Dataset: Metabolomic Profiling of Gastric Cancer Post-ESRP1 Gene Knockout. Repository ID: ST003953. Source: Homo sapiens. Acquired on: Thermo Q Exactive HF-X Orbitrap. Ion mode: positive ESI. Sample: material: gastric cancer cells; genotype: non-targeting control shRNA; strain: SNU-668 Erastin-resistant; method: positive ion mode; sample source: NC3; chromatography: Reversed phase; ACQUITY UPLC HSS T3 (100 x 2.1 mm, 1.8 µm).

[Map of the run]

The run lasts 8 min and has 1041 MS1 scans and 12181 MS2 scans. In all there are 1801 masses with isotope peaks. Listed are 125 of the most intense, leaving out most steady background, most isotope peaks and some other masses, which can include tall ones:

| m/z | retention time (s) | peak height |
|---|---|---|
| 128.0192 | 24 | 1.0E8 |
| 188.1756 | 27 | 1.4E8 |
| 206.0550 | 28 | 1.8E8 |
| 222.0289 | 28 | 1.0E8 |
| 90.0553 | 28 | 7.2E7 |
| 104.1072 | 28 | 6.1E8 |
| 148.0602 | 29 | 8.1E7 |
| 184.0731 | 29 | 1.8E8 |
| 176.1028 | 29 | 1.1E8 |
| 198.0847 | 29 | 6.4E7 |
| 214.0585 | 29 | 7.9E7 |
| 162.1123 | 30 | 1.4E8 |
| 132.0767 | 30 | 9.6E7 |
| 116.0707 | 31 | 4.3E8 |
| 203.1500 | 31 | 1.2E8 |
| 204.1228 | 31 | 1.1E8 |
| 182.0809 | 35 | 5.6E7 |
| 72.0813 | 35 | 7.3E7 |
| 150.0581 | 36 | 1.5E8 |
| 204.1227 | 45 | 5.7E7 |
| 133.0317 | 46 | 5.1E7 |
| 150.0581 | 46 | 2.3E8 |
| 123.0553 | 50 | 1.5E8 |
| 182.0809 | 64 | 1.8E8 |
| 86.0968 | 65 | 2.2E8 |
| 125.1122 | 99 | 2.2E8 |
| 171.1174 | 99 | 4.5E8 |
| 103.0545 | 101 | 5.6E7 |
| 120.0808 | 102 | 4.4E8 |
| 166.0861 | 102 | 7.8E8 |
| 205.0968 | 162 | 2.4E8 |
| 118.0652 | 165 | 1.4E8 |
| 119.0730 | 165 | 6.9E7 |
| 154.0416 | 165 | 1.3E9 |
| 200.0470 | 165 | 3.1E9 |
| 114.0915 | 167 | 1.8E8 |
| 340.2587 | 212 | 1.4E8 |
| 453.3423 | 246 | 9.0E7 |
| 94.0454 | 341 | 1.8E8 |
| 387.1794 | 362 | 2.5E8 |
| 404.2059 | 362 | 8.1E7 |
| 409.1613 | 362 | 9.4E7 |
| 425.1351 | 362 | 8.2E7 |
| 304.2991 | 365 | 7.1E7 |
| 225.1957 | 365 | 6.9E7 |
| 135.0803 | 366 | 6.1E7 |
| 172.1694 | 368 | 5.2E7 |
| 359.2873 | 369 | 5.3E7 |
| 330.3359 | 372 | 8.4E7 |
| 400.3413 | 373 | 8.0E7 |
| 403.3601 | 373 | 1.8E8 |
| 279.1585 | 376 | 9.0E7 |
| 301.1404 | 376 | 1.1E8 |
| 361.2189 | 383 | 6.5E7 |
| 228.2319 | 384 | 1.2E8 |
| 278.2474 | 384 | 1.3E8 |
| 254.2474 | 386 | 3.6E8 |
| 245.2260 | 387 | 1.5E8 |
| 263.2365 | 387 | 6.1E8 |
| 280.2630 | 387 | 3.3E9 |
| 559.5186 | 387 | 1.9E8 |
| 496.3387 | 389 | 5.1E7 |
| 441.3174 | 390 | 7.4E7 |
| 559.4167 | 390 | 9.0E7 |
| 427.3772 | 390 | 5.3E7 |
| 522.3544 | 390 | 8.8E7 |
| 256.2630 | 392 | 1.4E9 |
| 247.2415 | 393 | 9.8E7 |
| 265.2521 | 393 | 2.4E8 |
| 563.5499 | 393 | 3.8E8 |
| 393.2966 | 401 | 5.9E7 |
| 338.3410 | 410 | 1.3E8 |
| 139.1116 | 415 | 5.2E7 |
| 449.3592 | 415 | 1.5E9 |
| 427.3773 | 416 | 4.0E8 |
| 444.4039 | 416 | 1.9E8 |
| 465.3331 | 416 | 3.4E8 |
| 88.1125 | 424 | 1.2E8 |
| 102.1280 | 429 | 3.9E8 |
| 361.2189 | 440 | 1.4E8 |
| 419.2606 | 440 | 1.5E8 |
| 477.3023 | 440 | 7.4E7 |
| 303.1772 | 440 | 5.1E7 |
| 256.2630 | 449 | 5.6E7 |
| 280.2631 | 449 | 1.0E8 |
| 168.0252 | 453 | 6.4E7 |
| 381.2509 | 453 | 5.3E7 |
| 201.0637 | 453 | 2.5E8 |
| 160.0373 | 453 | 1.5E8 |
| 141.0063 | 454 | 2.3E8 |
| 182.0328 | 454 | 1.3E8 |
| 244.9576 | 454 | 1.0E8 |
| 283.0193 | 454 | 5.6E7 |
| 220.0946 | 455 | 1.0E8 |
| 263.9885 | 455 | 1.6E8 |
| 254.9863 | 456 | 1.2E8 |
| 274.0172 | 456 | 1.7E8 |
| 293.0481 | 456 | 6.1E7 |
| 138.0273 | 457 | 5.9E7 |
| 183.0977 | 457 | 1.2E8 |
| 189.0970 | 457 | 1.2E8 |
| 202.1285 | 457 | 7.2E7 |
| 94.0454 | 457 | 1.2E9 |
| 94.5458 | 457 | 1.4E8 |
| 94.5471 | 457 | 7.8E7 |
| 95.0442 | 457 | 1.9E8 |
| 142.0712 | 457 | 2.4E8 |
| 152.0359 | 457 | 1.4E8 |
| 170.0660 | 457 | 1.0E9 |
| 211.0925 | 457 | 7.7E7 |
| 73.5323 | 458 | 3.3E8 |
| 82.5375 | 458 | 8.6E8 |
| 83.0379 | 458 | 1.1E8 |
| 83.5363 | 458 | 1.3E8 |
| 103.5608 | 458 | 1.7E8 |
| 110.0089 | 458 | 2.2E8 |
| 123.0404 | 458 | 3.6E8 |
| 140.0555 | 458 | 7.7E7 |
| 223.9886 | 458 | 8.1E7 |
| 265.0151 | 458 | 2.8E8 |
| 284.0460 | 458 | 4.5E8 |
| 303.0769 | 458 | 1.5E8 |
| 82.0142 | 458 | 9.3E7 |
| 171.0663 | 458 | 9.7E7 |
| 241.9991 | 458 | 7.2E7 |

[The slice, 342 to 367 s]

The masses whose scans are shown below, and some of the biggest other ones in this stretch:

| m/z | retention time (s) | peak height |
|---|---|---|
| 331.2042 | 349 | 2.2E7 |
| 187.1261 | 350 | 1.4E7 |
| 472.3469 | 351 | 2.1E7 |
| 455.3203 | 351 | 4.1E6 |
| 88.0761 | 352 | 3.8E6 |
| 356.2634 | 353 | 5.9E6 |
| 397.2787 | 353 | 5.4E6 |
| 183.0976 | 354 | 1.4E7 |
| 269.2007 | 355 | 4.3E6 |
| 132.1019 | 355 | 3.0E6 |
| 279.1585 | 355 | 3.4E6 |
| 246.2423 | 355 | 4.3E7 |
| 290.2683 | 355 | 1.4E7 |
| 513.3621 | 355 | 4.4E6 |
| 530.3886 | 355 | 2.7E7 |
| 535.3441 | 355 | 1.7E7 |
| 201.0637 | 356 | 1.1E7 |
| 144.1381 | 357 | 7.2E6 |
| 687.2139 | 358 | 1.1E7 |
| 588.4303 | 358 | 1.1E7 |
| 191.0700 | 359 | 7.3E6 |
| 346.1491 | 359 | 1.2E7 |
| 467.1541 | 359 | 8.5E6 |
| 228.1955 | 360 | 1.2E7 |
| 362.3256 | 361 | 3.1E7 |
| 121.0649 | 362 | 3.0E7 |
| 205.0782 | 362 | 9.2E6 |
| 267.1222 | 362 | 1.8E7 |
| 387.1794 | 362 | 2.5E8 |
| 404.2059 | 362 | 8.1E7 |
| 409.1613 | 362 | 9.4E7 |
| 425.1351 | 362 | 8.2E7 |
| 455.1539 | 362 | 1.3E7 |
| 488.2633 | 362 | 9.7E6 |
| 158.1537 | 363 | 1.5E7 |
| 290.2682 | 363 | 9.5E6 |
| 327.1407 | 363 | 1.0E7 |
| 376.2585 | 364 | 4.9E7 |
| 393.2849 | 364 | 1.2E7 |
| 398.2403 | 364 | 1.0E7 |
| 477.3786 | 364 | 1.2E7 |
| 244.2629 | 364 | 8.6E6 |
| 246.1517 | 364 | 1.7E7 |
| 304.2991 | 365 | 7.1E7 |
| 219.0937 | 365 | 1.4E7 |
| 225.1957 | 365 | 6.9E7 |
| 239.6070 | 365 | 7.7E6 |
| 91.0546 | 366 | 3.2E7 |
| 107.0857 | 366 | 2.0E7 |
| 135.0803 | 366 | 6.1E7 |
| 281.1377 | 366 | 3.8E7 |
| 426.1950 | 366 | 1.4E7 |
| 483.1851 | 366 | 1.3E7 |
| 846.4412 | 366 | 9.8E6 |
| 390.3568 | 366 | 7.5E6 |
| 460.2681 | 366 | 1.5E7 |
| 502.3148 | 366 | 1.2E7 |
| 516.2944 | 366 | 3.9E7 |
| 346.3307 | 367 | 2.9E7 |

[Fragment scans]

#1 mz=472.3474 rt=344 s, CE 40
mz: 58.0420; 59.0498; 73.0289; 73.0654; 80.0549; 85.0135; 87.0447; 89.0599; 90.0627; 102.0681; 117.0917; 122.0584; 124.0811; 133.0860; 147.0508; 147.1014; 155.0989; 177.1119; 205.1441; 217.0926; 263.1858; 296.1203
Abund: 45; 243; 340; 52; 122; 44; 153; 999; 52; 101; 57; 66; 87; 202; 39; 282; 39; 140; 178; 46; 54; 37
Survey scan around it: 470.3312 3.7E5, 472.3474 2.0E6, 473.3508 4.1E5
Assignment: C22H50NO9+; most likely C22H46O9 as [M+NH4]+. No structure assigned. Class: Organooxygen compounds.
Structure candidates for C22H46O9 [M+NH4]+, most likely first: CC(CO)OCC(C)OCC(C)OCC(C)OCC(C)OCC(C)OCCOCCO (in silico), p=12% | CC(O)COC(C)COC(C)COC(C)COC(C)COC(C)COCCOCCO (in silico), p=4% | not listed, p=84%
Peak formulas, by exact mass: 59.0498 C3H7O+ | 73.0289 C3H5O2+ | 73.0654 C4H9O+ | 87.0447 C4H7O2+ | 89.0599 C4H9O2+ | 117.0917 C6H13O2+ | 133.0860 C6H13O3+ | 147.1014 C7H15O3+ | 177.1119 C8H17O4+ | 205.1441 C10H21O4+

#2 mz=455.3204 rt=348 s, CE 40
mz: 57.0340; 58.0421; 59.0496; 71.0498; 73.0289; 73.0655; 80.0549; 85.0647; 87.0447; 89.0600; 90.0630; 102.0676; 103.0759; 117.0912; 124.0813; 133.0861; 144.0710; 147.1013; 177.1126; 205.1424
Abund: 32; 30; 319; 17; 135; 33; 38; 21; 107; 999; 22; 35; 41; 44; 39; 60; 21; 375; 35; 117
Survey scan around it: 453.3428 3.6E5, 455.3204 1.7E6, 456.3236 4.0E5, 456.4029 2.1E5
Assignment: Comes out with scan 1, and together they fit one molecule, C22H46O9, as [M+NH4]+ there and [M+H]+ here. So this ion is probably C22H47O9+.
Peak formulas, by exact mass: 59.0496 C3H7O+ | 73.0289 C3H5O2+ | 87.0447 C4H7O2+ | 89.0600 C4H9O2+ | 103.0759 C5H11O2+ | 117.0912 C6H13O2+ | 133.0861 C6H13O3+ | 147.1013 C7H15O3+

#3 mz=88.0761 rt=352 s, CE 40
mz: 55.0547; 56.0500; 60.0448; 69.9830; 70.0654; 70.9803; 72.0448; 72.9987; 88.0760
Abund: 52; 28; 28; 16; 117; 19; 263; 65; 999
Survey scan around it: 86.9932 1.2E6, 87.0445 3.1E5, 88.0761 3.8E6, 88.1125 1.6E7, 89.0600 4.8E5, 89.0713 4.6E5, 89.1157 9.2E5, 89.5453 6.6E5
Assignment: The ion is C4H10NO+.
Structure candidates for C4H9NO [M+H]+, most likely first: Isobutyramide, CC(C)C(N)=O, p=34% | Dimethylacetamide, CC(=O)N(C)C, p=17% | Butyramide, CCCC(N)=O, p=13% | 2-amino-2-methylcyclopropan-1-ol, CC1(N)CC1O, p=4% | butanal oxime, CCCC=NO, p=4% | not listed, p=28%
Peak formulas, by exact mass: 56.0500 C3H6N+ (CH4O lost) | 60.0448 C2H6NO+ (C2H4 lost) | 70.0654 C4H8N+ (H2O lost) | 72.0448 C3H6NO+ (CH4 lost) | 88.0760 C4H10NO+ (precursor)

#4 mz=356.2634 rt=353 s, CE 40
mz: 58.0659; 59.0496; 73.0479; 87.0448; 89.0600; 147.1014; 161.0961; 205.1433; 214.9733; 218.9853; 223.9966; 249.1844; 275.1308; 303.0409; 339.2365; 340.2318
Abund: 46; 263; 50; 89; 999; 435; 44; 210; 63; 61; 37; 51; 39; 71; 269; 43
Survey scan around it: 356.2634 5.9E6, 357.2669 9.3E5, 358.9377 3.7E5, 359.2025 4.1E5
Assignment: C16H38NO7+; most likely C16H34O7 as [M+NH4]+. No structure assigned. Class: Organooxygen compounds.
Structure candidates for C16H34O7 [M+NH4]+, most likely first: CC(O)COC(C)COC(C)COC(C)COCCOCCO, p=11% | CC(CO)OCC(C)OCC(C)OCC(C)OCCOCCO (in silico), p=4% | not listed, p=85%
Peak formulas, by exact mass: 59.0496 C3H7O+ | 87.0448 C4H7O2+ | 89.0600 C4H9O2+ | 147.1014 C7H15O3+ | 161.0961 C11H13O+

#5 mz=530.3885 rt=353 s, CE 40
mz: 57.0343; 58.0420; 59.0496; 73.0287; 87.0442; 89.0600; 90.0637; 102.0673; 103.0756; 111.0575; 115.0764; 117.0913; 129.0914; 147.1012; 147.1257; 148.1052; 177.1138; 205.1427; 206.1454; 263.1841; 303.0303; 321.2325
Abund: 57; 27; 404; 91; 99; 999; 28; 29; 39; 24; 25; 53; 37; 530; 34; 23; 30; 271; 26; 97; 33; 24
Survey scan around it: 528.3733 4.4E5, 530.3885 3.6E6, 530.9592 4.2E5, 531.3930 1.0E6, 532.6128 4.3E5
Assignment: C25H56NO10+; most likely C25H52O10 as [M+NH4]+. No structure assigned.
Structure candidates for C25H52O10 [M+NH4]+, most likely first: CC(CO)OCC(C)OCC(C)OCC(C)OCC(C)OCC(C)OCC(C)OCCOCCO (in silico), p=8% | COCC(O)COC(C)COC(C)COC(C)COC(C)COC(C)COC(C)COC(C)CO, p=3% | not listed, p=89%
Peak formulas, by exact mass: 57.0343 C3H5O+ | 59.0496 C3H7O+ | 73.0287 C3H5O2+ | 87.0442 C4H7O2+ | 89.0600 C4H9O2+ | 117.0913 C6H13O2+ | 147.1012 C7H15O3+ | 205.1427 C10H21O4+

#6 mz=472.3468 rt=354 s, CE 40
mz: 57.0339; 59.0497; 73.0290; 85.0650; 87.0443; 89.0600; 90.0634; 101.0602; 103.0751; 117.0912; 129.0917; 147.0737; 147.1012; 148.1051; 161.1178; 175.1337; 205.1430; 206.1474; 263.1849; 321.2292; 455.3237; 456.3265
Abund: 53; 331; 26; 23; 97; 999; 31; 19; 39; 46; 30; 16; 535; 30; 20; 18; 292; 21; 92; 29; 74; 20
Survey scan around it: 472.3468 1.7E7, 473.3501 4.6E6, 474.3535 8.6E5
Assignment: C22H50NO9+; most likely C22H46O9 as [M+NH4]+. No structure assigned.
Peak formulas, by exact mass: 57.0339 C3H5O+ | 59.0497 C3H7O+ | 87.0443 C4H7O2+ | 89.0600 C4H9O2+ | 117.0912 C6H13O2+ | 147.1012 C7H15O3+ | 205.1430 C10H21O4+

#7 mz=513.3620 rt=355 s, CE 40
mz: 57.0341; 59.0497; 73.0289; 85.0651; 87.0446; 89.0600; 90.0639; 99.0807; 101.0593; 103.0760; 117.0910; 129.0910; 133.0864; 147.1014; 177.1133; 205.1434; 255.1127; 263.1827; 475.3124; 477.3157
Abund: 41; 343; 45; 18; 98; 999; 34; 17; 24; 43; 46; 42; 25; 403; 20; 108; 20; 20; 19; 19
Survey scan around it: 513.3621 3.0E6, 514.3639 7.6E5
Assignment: Elutes with scan 5, and the two masses fit one molecule, C25H52O10, as [M+NH4]+ there and [M+H]+ here. So this ion is probably C25H53O10+.
Peak formulas, by exact mass: 57.0341 C3H5O+ | 59.0497 C3H7O+ | 73.0289 C3H5O2+ | 87.0446 C4H7O2+ | 89.0600 C4H9O2+ | 103.0760 C5H11O2+ | 117.0910 C6H13O2+ | 129.0910 C7H13O2+ | 147.1014 C7H15O3+ | 205.1434 C10H21O4+

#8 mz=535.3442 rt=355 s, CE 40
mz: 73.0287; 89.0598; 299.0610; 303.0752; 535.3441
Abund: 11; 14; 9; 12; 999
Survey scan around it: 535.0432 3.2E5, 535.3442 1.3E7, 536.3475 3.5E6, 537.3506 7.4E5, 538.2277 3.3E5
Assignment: Appears at about the same time as scan 5, and the two masses fit one molecule, C25H52O10, as [M+NH4]+ there and [M+Na]+ here. That would make the ion C25H52NaO10+.
Peak formulas, by exact mass: 73.0287 C3H5O2+ | 89.0598 C4H9O2+ | 535.3441 C25H52NaO10+ (precursor)

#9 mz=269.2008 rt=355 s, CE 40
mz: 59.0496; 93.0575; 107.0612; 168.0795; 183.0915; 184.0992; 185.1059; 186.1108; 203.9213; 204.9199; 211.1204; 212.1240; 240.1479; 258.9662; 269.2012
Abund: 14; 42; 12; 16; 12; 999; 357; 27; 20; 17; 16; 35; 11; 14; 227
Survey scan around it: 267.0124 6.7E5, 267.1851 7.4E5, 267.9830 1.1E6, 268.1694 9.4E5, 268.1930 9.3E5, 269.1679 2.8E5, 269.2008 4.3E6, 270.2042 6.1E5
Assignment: Likely 6PPD, CC(C)CC(C)Nc1ccc(Nc2ccccc2)cc1 (C18H24N2, [M+H]+). This spectrum alone may not be enough to confirm it.
Structure candidates for C18H24N2 [M+H]+, most likely first: 6PPD, CC(C)CC(C)Nc1ccc(Nc2ccccc2)cc1, p=71% | not listed, p=29%
Peak formulas, by exact mass: 184.0992 C12H12N2+• | 269.2012 C18H25N2+ (precursor)

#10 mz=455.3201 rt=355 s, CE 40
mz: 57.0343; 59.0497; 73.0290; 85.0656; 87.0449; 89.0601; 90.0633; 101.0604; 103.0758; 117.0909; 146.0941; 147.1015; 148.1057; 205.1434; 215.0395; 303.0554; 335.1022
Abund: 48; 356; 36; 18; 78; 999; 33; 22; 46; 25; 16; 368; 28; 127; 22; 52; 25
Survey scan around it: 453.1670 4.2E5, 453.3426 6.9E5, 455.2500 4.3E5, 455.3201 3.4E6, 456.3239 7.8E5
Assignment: Comes out with scan 1, and together they fit one molecule, C22H46O9, as [M+NH4]+ there and [M+H]+ here. That would make the ion C22H47O9+.
Peak formulas, by exact mass: 57.0343 C3H5O+ | 59.0497 C3H7O+ | 87.0449 C4H7O2+ | 89.0601 C4H9O2+ | 117.0909 C6H13O2+ | 147.1015 C7H15O3+ | 205.1434 C10H21O4+

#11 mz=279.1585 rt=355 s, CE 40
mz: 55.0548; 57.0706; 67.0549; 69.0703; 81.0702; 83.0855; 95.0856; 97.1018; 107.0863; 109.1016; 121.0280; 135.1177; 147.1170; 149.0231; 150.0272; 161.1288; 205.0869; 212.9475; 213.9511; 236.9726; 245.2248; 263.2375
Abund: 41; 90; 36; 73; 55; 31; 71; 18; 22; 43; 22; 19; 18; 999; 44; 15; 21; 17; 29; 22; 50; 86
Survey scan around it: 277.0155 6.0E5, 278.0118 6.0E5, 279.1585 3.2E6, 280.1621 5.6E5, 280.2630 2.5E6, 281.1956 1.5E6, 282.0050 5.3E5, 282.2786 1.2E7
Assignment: [M+H]+ of C16H22O4. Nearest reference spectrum Dibutyl phthalate, c1cccc(C(=O)OCCCC)c1C(=O)OCCCC; the fit is partial, so an isomer is as likely.
Peak formulas, by exact mass: 55.0548 C4H7+ | 57.0706 C4H9+ | 67.0549 C5H7+ | 69.0703 C5H9+ | 81.0702 C6H9+ | 95.0856 C7H11+ | 109.1016 C8H13+ | 121.0280 C7H5O2+ | 135.1177 C10H15+ | 149.0231 C8H5O3+

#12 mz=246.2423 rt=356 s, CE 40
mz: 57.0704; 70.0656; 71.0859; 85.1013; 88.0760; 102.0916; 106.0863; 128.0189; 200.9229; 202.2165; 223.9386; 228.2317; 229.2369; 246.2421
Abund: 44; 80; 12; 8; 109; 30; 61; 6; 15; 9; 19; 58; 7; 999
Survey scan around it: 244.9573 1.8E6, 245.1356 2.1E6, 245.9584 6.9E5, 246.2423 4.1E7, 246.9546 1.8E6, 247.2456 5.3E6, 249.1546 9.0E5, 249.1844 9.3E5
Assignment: The ion is C14H32NO2+.
Peak formulas, by exact mass: 57.0704 C4H9+ | 71.0859 C5H11+ | 85.1013 C6H13+ | 202.2165 C12H28NO+ (C2H4O lost) | 228.2317 C14H30NO+ (H2O lost) | 246.2421 C14H32NO2+ (precursor)

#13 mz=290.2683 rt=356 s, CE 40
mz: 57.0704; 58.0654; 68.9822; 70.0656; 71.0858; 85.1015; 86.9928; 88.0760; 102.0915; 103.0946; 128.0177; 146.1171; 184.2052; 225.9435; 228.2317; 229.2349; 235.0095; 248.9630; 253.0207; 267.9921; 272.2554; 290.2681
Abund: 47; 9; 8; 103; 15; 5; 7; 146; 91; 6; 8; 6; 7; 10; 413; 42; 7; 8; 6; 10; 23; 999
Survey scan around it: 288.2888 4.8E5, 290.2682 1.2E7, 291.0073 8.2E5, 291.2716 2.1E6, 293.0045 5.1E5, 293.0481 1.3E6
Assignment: The ion is C16H36NO3+.
Peak formulas, by exact mass: 57.0704 C4H9+ | 70.0656 C4H8N+ | 88.0760 C4H10NO+ | 102.0915 C5H12NO+ | 228.2317 C14H30NO+ (C2H6O2 lost) | 290.2681 C16H36NO3+ (precursor)

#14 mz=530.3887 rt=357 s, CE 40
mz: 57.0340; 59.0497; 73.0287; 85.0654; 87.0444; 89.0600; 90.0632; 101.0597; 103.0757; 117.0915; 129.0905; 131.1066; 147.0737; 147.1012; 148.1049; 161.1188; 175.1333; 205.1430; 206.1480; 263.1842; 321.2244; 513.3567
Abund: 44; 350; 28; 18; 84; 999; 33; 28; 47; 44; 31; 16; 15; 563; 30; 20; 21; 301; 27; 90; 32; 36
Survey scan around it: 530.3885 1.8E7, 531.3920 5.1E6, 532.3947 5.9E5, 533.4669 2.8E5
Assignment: C25H56NO10+; most likely C25H52O10 as [M+NH4]+. No structure assigned.
Structure candidates for C25H52O10 [M+NH4]+, most likely first: CC(CO)OCC(C)OCC(C)OCC(C)OCC(C)OCC(C)OCC(C)OCCOCCO (in silico), p=8% | COCC(O)COC(C)COC(C)COC(C)COC(C)COC(C)COC(C)COC(C)CO, p=3% | not listed, p=89%
Peak formulas, by exact mass: 57.0340 C3H5O+ | 59.0497 C3H7O+ | 87.0444 C4H7O2+ | 89.0600 C4H9O2+ | 103.0757 C5H11O2+ | 117.0915 C6H13O2+ | 147.1012 C7H15O3+ | 205.1430 C10H21O4+

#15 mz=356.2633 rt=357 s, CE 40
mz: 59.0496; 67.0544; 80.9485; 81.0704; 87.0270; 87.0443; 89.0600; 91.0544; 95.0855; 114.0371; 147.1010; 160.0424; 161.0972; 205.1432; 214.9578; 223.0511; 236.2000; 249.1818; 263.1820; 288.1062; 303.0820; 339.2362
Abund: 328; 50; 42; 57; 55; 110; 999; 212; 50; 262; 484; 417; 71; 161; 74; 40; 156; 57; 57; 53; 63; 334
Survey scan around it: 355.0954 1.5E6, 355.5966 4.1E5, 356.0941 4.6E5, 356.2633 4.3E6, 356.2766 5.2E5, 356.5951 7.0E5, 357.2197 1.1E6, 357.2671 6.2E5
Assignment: C16H38NO7+; most likely C16H34O7 as [M+NH4]+. No structure assigned. Class: Organooxygen compounds.
Structure candidates for C16H34O7 [M+NH4]+, most likely first: CC(O)COC(C)COC(C)COC(C)COCCOCCO, p=21% | CC(CO)OCC(C)OCC(C)OCC(C)OCCOCCO (in silico), p=5% | OCCCOCCCOCCCOCCCOCCOCCO (in silico), p=3% | not listed, p=71%
Peak formulas, by exact mass: 59.0496 C3H7O+ | 67.0544 C5H7+ | 81.0704 C6H9+ | 87.0443 C4H7O2+ | 89.0600 C4H9O2+ | 91.0544 C7H7+ | 95.0855 C7H11+ | 147.1010 C7H15O3+ | 161.0972 C11H13O+

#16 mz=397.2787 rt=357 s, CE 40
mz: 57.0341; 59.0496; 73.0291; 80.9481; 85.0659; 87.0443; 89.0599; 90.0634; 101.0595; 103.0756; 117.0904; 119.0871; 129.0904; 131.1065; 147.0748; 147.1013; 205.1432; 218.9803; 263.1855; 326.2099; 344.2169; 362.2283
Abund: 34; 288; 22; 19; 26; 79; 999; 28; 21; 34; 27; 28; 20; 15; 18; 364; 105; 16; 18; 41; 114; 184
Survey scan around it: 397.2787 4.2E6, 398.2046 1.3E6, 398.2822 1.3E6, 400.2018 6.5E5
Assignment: Ion formula probably C19H41O8+.
Peak formulas, by exact mass: 59.0496 C3H7O+ | 87.0443 C4H7O2+ | 89.0599 C4H9O2+ | 147.1013 C7H15O3+ | 205.1432 C10H21O4+

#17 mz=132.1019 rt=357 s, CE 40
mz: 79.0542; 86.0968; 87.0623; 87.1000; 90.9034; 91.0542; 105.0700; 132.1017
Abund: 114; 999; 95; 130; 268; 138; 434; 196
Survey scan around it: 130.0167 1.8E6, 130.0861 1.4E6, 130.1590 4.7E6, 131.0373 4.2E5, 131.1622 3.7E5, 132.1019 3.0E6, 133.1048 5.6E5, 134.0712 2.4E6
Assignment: C6H14NO2+; most likely C6H13NO2 as [M+H]+. No structure assigned. Class: Carboxylic acids and derivatives.
Structure candidates for C6H13NO2 [M+H]+, most likely first: Leucine, CC(C)CC(N)C(=O)O, p=15% | Isoleucine, CCC(C)C(N)C(=O)O, p=4% | Norleucine, CCCCC(N)C(=O)O, p=4% | not listed, p=77%
Peak formulas, by exact mass: 79.0542 C6H7+ (2 H2O + NH3 lost) | 86.0968 C5H12N+ (CH2O2 lost) | 132.1017 C6H14NO2+ (precursor)

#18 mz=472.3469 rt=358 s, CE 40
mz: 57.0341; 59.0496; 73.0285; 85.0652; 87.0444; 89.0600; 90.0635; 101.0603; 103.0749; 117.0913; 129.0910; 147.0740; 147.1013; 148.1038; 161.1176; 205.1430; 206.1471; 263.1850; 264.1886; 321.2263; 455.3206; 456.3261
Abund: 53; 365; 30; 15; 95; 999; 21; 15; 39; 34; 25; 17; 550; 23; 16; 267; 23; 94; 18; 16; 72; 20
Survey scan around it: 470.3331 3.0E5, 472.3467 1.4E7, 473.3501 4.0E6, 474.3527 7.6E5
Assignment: C22H50NO9+; most likely C22H46O9 as [M+NH4]+. No structure assigned. Class: Organooxygen compounds.
Peak formulas, by exact mass: 57.0341 C3H5O+ | 59.0496 C3H7O+ | 87.0444 C4H7O2+ | 89.0600 C4H9O2+ | 147.1013 C7H15O3+ | 205.1430 C10H21O4+ | 455.3206 C22H47O9+ (NH3 lost)

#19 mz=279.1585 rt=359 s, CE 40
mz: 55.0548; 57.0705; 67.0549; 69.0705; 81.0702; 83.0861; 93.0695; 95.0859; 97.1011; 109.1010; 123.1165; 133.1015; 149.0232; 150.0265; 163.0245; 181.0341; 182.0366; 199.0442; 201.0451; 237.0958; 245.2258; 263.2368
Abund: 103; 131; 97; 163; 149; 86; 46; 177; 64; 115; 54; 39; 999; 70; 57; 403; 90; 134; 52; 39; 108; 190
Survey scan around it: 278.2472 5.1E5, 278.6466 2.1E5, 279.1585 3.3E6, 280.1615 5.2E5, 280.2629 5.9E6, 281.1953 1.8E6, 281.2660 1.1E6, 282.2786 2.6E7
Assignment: The ion is C16H23O4+. Class: Benzene and substituted derivatives.
Structure candidates for C16H22O4 [M+H]+, most likely first: Dibutyl phthalate, CCCCOC(=O)c1ccccc1C(=O)OCCCC, p=32% | Diisobutyl phthalate, CC(C)COC(=O)c1ccccc1C(=O)OCC(C)C, p=3% | not listed, p=65%
Peak formulas, by exact mass: 55.0548 C4H7+ | 57.0705 C4H9+ | 67.0549 C5H7+ | 69.0705 C5H9+ | 81.0702 C6H9+ | 83.0861 C6H11+ | 93.0695 C7H9+ | 95.0859 C7H11+ | 97.1011 C7H13+ | 109.1010 C8H13+ | 123.1165 C9H15+ | 149.0232 C8H5O3+

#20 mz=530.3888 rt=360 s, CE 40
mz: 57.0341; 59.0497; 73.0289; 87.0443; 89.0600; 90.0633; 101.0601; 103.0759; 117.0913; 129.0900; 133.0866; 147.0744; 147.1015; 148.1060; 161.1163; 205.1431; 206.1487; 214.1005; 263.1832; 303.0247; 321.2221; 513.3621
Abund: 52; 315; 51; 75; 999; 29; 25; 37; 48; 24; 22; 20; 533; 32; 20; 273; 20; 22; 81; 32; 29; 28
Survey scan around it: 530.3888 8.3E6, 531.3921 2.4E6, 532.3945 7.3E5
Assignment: C25H56NO10+; most likely C25H52O10 as [M+NH4]+. No structure assigned.
Structure candidates for C25H52O10 [M+NH4]+, most likely first: CC(CO)OCC(C)OCC(C)OCC(C)OCC(C)OCC(C)OCC(C)OCCOCCO (in silico), p=8% | COCC(O)COC(C)COC(C)COC(C)COC(C)COC(C)COC(C)COC(C)CO, p=3% | not listed, p=89%
Peak formulas, by exact mass: 57.0341 C3H5O+ | 59.0497 C3H7O+ | 73.0289 C3H5O2+ | 87.0443 C4H7O2+ | 89.0600 C4H9O2+ | 117.0913 C6H13O2+ | 147.1015 C7H15O3+ | 205.1431 C10H21O4+

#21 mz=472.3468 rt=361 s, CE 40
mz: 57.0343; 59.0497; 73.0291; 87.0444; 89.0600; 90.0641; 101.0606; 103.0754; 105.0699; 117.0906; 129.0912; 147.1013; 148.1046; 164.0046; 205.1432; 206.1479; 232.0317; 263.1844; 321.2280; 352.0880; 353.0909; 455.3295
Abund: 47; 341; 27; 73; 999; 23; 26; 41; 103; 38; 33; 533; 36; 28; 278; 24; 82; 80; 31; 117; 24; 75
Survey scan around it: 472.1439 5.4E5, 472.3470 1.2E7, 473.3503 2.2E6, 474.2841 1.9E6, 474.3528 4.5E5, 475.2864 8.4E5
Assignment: C22H50NO9+; most likely C22H46O9 as [M+NH4]+. No structure assigned. Class: Organooxygen compounds.
Peak formulas, by exact mass: 57.0343 C3H5O+ | 59.0497 C3H7O+ | 87.0444 C4H7O2+ | 89.0600 C4H9O2+ | 103.0754 C5H11O2+ | 105.0699 C8H9+ | 147.1013 C7H15O3+ | 205.1432 C10H21O4+

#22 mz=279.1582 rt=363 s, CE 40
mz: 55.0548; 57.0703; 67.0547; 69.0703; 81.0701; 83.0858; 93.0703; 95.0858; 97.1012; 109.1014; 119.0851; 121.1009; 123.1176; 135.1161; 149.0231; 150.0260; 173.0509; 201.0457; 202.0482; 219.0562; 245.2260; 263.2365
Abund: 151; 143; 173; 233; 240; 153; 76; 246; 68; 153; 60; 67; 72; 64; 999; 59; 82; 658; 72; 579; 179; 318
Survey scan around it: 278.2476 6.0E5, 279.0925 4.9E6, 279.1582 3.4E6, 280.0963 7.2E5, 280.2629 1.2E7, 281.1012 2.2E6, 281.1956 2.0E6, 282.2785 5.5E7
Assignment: The ion is C16H23O4+.
Peak formulas, by exact mass: 55.0548 C4H7+ | 57.0703 C4H9+ | 67.0547 C5H7+ | 69.0703 C5H9+ | 81.0701 C6H9+ | 83.0858 C6H11+ | 93.0703 C7H9+ | 95.0858 C7H11+ | 97.1012 C7H13+ | 109.1014 C8H13+ | 119.0851 C9H11+ | 121.1009 C9H13+ | 123.1176 C9H15+ | 135.1161 C10H15+ | 149.0231 C8H5O3+

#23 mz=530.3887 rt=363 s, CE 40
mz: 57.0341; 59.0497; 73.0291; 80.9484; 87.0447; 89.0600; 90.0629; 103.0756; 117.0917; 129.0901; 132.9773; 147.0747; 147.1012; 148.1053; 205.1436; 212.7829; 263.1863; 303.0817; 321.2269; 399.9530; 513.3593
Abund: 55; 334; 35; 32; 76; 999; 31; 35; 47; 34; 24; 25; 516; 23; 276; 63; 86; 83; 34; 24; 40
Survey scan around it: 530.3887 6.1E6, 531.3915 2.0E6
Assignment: C25H56NO10+; most likely C25H52O10 as [M+NH4]+. No structure assigned.
Structure candidates for C25H52O10 [M+NH4]+, most likely first: CC(CO)OCC(C)OCC(C)OCC(C)OCC(C)OCC(C)OCC(C)OCCOCCO (in silico), p=8% | COCC(O)COC(C)COC(C)COC(C)COC(C)COC(C)COC(C)COC(C)CO, p=3% | not listed, p=89%
Peak formulas, by exact mass: 57.0341 C3H5O+ | 59.0497 C3H7O+ | 87.0447 C4H7O2+ | 89.0600 C4H9O2+ | 117.0917 C6H13O2+ | 147.1012 C7H15O3+ | 205.1436 C10H21O4+ | 263.1863 C13H27O5+

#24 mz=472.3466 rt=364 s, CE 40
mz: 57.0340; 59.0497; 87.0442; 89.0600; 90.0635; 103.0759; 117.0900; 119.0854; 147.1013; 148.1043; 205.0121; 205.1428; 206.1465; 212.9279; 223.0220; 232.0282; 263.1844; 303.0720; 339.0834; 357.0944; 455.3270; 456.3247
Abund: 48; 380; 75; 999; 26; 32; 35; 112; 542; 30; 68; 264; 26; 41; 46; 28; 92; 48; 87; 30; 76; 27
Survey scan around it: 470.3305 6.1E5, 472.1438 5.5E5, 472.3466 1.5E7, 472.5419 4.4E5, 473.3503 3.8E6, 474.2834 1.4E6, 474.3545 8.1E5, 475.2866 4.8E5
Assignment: C22H50NO9+; most likely C22H46O9 as [M+NH4]+. No structure assigned. Class: Organooxygen compounds.
Peak formulas, by exact mass: 57.0340 C3H5O+ | 59.0497 C3H7O+ | 87.0442 C4H7O2+ | 89.0600 C4H9O2+ | 119.0854 C9H11+ | 147.1013 C7H15O3+ | 205.1428 C10H21O4+

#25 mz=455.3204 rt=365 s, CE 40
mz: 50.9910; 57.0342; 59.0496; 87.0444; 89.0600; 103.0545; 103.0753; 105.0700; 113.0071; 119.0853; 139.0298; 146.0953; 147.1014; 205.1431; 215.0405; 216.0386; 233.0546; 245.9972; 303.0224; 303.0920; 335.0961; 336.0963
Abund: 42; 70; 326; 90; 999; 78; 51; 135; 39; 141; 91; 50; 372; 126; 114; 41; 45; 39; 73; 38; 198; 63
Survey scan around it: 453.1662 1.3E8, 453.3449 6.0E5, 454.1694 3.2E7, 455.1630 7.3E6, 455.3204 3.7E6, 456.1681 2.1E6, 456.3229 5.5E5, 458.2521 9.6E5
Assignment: This mass peaks at the same time as that of scan 1, and together they fit one molecule, C22H46O9, as [M+NH4]+ there and [M+H]+ here. So this ion is probably C22H47O9+.
Peak formulas, by exact mass: 57.0342 C3H5O+ | 59.0496 C3H7O+ | 87.0444 C4H7O2+ | 89.0600 C4H9O2+ | 103.0545 C8H7+ | 103.0753 C5H11O2+ | 105.0700 C8H9+ | 119.0853 C9H11+ | 147.1014 C7H15O3+ | 205.1431 C10H21O4+ | 215.0405 C5H11O9+

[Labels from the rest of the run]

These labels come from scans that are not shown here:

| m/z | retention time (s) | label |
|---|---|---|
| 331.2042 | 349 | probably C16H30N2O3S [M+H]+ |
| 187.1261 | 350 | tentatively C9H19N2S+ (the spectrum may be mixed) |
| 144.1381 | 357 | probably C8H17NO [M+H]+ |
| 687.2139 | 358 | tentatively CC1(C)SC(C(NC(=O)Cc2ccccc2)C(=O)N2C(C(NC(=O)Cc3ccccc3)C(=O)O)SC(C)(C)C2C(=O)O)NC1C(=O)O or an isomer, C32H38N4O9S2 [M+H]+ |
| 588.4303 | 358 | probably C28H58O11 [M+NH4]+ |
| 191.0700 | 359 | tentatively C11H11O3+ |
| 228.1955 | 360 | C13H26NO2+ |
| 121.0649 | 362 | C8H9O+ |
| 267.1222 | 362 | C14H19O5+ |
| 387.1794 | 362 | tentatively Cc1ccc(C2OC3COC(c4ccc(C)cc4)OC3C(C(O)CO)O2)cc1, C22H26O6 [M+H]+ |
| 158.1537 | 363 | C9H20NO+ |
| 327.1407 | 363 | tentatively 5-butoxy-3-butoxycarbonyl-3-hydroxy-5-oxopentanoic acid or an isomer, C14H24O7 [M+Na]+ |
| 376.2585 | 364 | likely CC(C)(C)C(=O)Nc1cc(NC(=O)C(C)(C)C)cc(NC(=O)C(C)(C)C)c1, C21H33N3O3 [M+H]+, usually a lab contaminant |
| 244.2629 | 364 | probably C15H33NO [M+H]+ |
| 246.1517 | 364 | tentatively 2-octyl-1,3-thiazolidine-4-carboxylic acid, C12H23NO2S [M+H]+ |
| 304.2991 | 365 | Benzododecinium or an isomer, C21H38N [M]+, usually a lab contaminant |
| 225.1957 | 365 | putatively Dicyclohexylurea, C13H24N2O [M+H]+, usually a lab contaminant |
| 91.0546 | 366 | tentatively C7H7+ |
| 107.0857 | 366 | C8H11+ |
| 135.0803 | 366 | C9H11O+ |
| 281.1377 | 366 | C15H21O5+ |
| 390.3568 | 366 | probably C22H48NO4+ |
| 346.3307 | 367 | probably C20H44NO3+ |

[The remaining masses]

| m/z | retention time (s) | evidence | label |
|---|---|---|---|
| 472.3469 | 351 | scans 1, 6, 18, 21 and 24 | probably C22H46O9 [M+NH4]+ |
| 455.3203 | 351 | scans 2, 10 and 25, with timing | probably [M+H]+ of the molecule that gives 472.3469 (C22H46O9) |
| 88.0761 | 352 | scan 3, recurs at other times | C4H10NO+ (perhaps background, or a peak's tail) |
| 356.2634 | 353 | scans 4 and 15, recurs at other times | probably C16H34O7 [M+NH4]+ (perhaps background, or a peak's tail) |
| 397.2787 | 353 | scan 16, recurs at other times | tentatively C19H41O8+ (perhaps background, or a peak's tail) |
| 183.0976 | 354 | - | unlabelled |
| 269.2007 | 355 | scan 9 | likely 6PPD, C18H24N2 [M+H]+, usually a lab contaminant |
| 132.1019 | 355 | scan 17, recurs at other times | probably C6H13NO2 [M+H]+ (perhaps background, or a peak's tail) |
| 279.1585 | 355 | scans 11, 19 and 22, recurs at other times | tentatively Dibutyl phthalate or an isomer, C16H22O4 [M+H]+, usually a lab contaminant (perhaps background, or a peak's tail) |
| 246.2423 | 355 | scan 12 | C14H32NO2+ |
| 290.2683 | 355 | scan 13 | C16H36NO3+ |
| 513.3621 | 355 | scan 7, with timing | probably [M+H]+ of the molecule that gives 530.3886 (C25H52O10) |
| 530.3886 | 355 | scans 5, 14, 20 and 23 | probably C25H52O10 [M+NH4]+ |
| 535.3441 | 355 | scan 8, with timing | probably [M+Na]+ of the molecule that gives 530.3886 (C25H52O10) |
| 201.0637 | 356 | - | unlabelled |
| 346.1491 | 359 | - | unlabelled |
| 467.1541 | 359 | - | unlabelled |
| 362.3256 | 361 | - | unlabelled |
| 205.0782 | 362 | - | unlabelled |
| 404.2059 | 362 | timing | probably [M+NH4]+ of the molecule that gives 387.1794 (C22H26O6) |
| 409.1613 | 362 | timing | probably [M+Na]+ of the molecule that gives 387.1794 (C22H26O6) |
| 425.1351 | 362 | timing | probably [M+K]+ of the molecule that gives 387.1794 (C22H26O6) |
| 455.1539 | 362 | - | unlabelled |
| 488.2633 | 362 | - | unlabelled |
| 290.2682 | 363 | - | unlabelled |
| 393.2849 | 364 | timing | probably [M+NH4]+ of the molecule that gives 376.2585 (C21H33N3O3), usually a lab contaminant |
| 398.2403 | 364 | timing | probably [M+Na]+ of the molecule that gives 376.2585 (C21H33N3O3), usually a lab contaminant |
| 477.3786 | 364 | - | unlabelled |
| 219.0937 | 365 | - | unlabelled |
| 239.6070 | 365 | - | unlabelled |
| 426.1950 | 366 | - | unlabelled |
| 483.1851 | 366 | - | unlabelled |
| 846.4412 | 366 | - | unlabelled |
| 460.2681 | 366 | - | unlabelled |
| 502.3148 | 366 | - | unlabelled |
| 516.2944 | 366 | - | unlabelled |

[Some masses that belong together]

- At 351 s, 2 masses probably come from one molecule, C22H46O9: 472.3469 [M+NH4]+ and 455.3203 [M+H]+.
- At 355 s, 3 masses probably come from one molecule, C25H52O10: 530.3886 [M+NH4]+, 513.3621 [M+H]+ and 535.3441 [M+Na]+.
- At 362 s, 4 masses probably come from one molecule, tentatively Cc1ccc(C2OC3COC(c4ccc(C)cc4)OC3C(C(O)CO)O2)cc1 (C22H26O6): 387.1794 [M+H]+, 409.1613 [M+Na]+, 404.2059 [M+NH4]+ and 425.1351 [M+K]+.
- At 364 s, 3 masses probably come from one molecule, likely CC(C)(C)C(=O)Nc1cc(NC(=O)C(C)(C)C)cc(NC(=O)C(C)(C)C)c1 (C21H33N3O3), usually a lab contaminant: 376.2585 [M+H]+, 398.2403 [M+Na]+ and 393.2849 [M+NH4]+.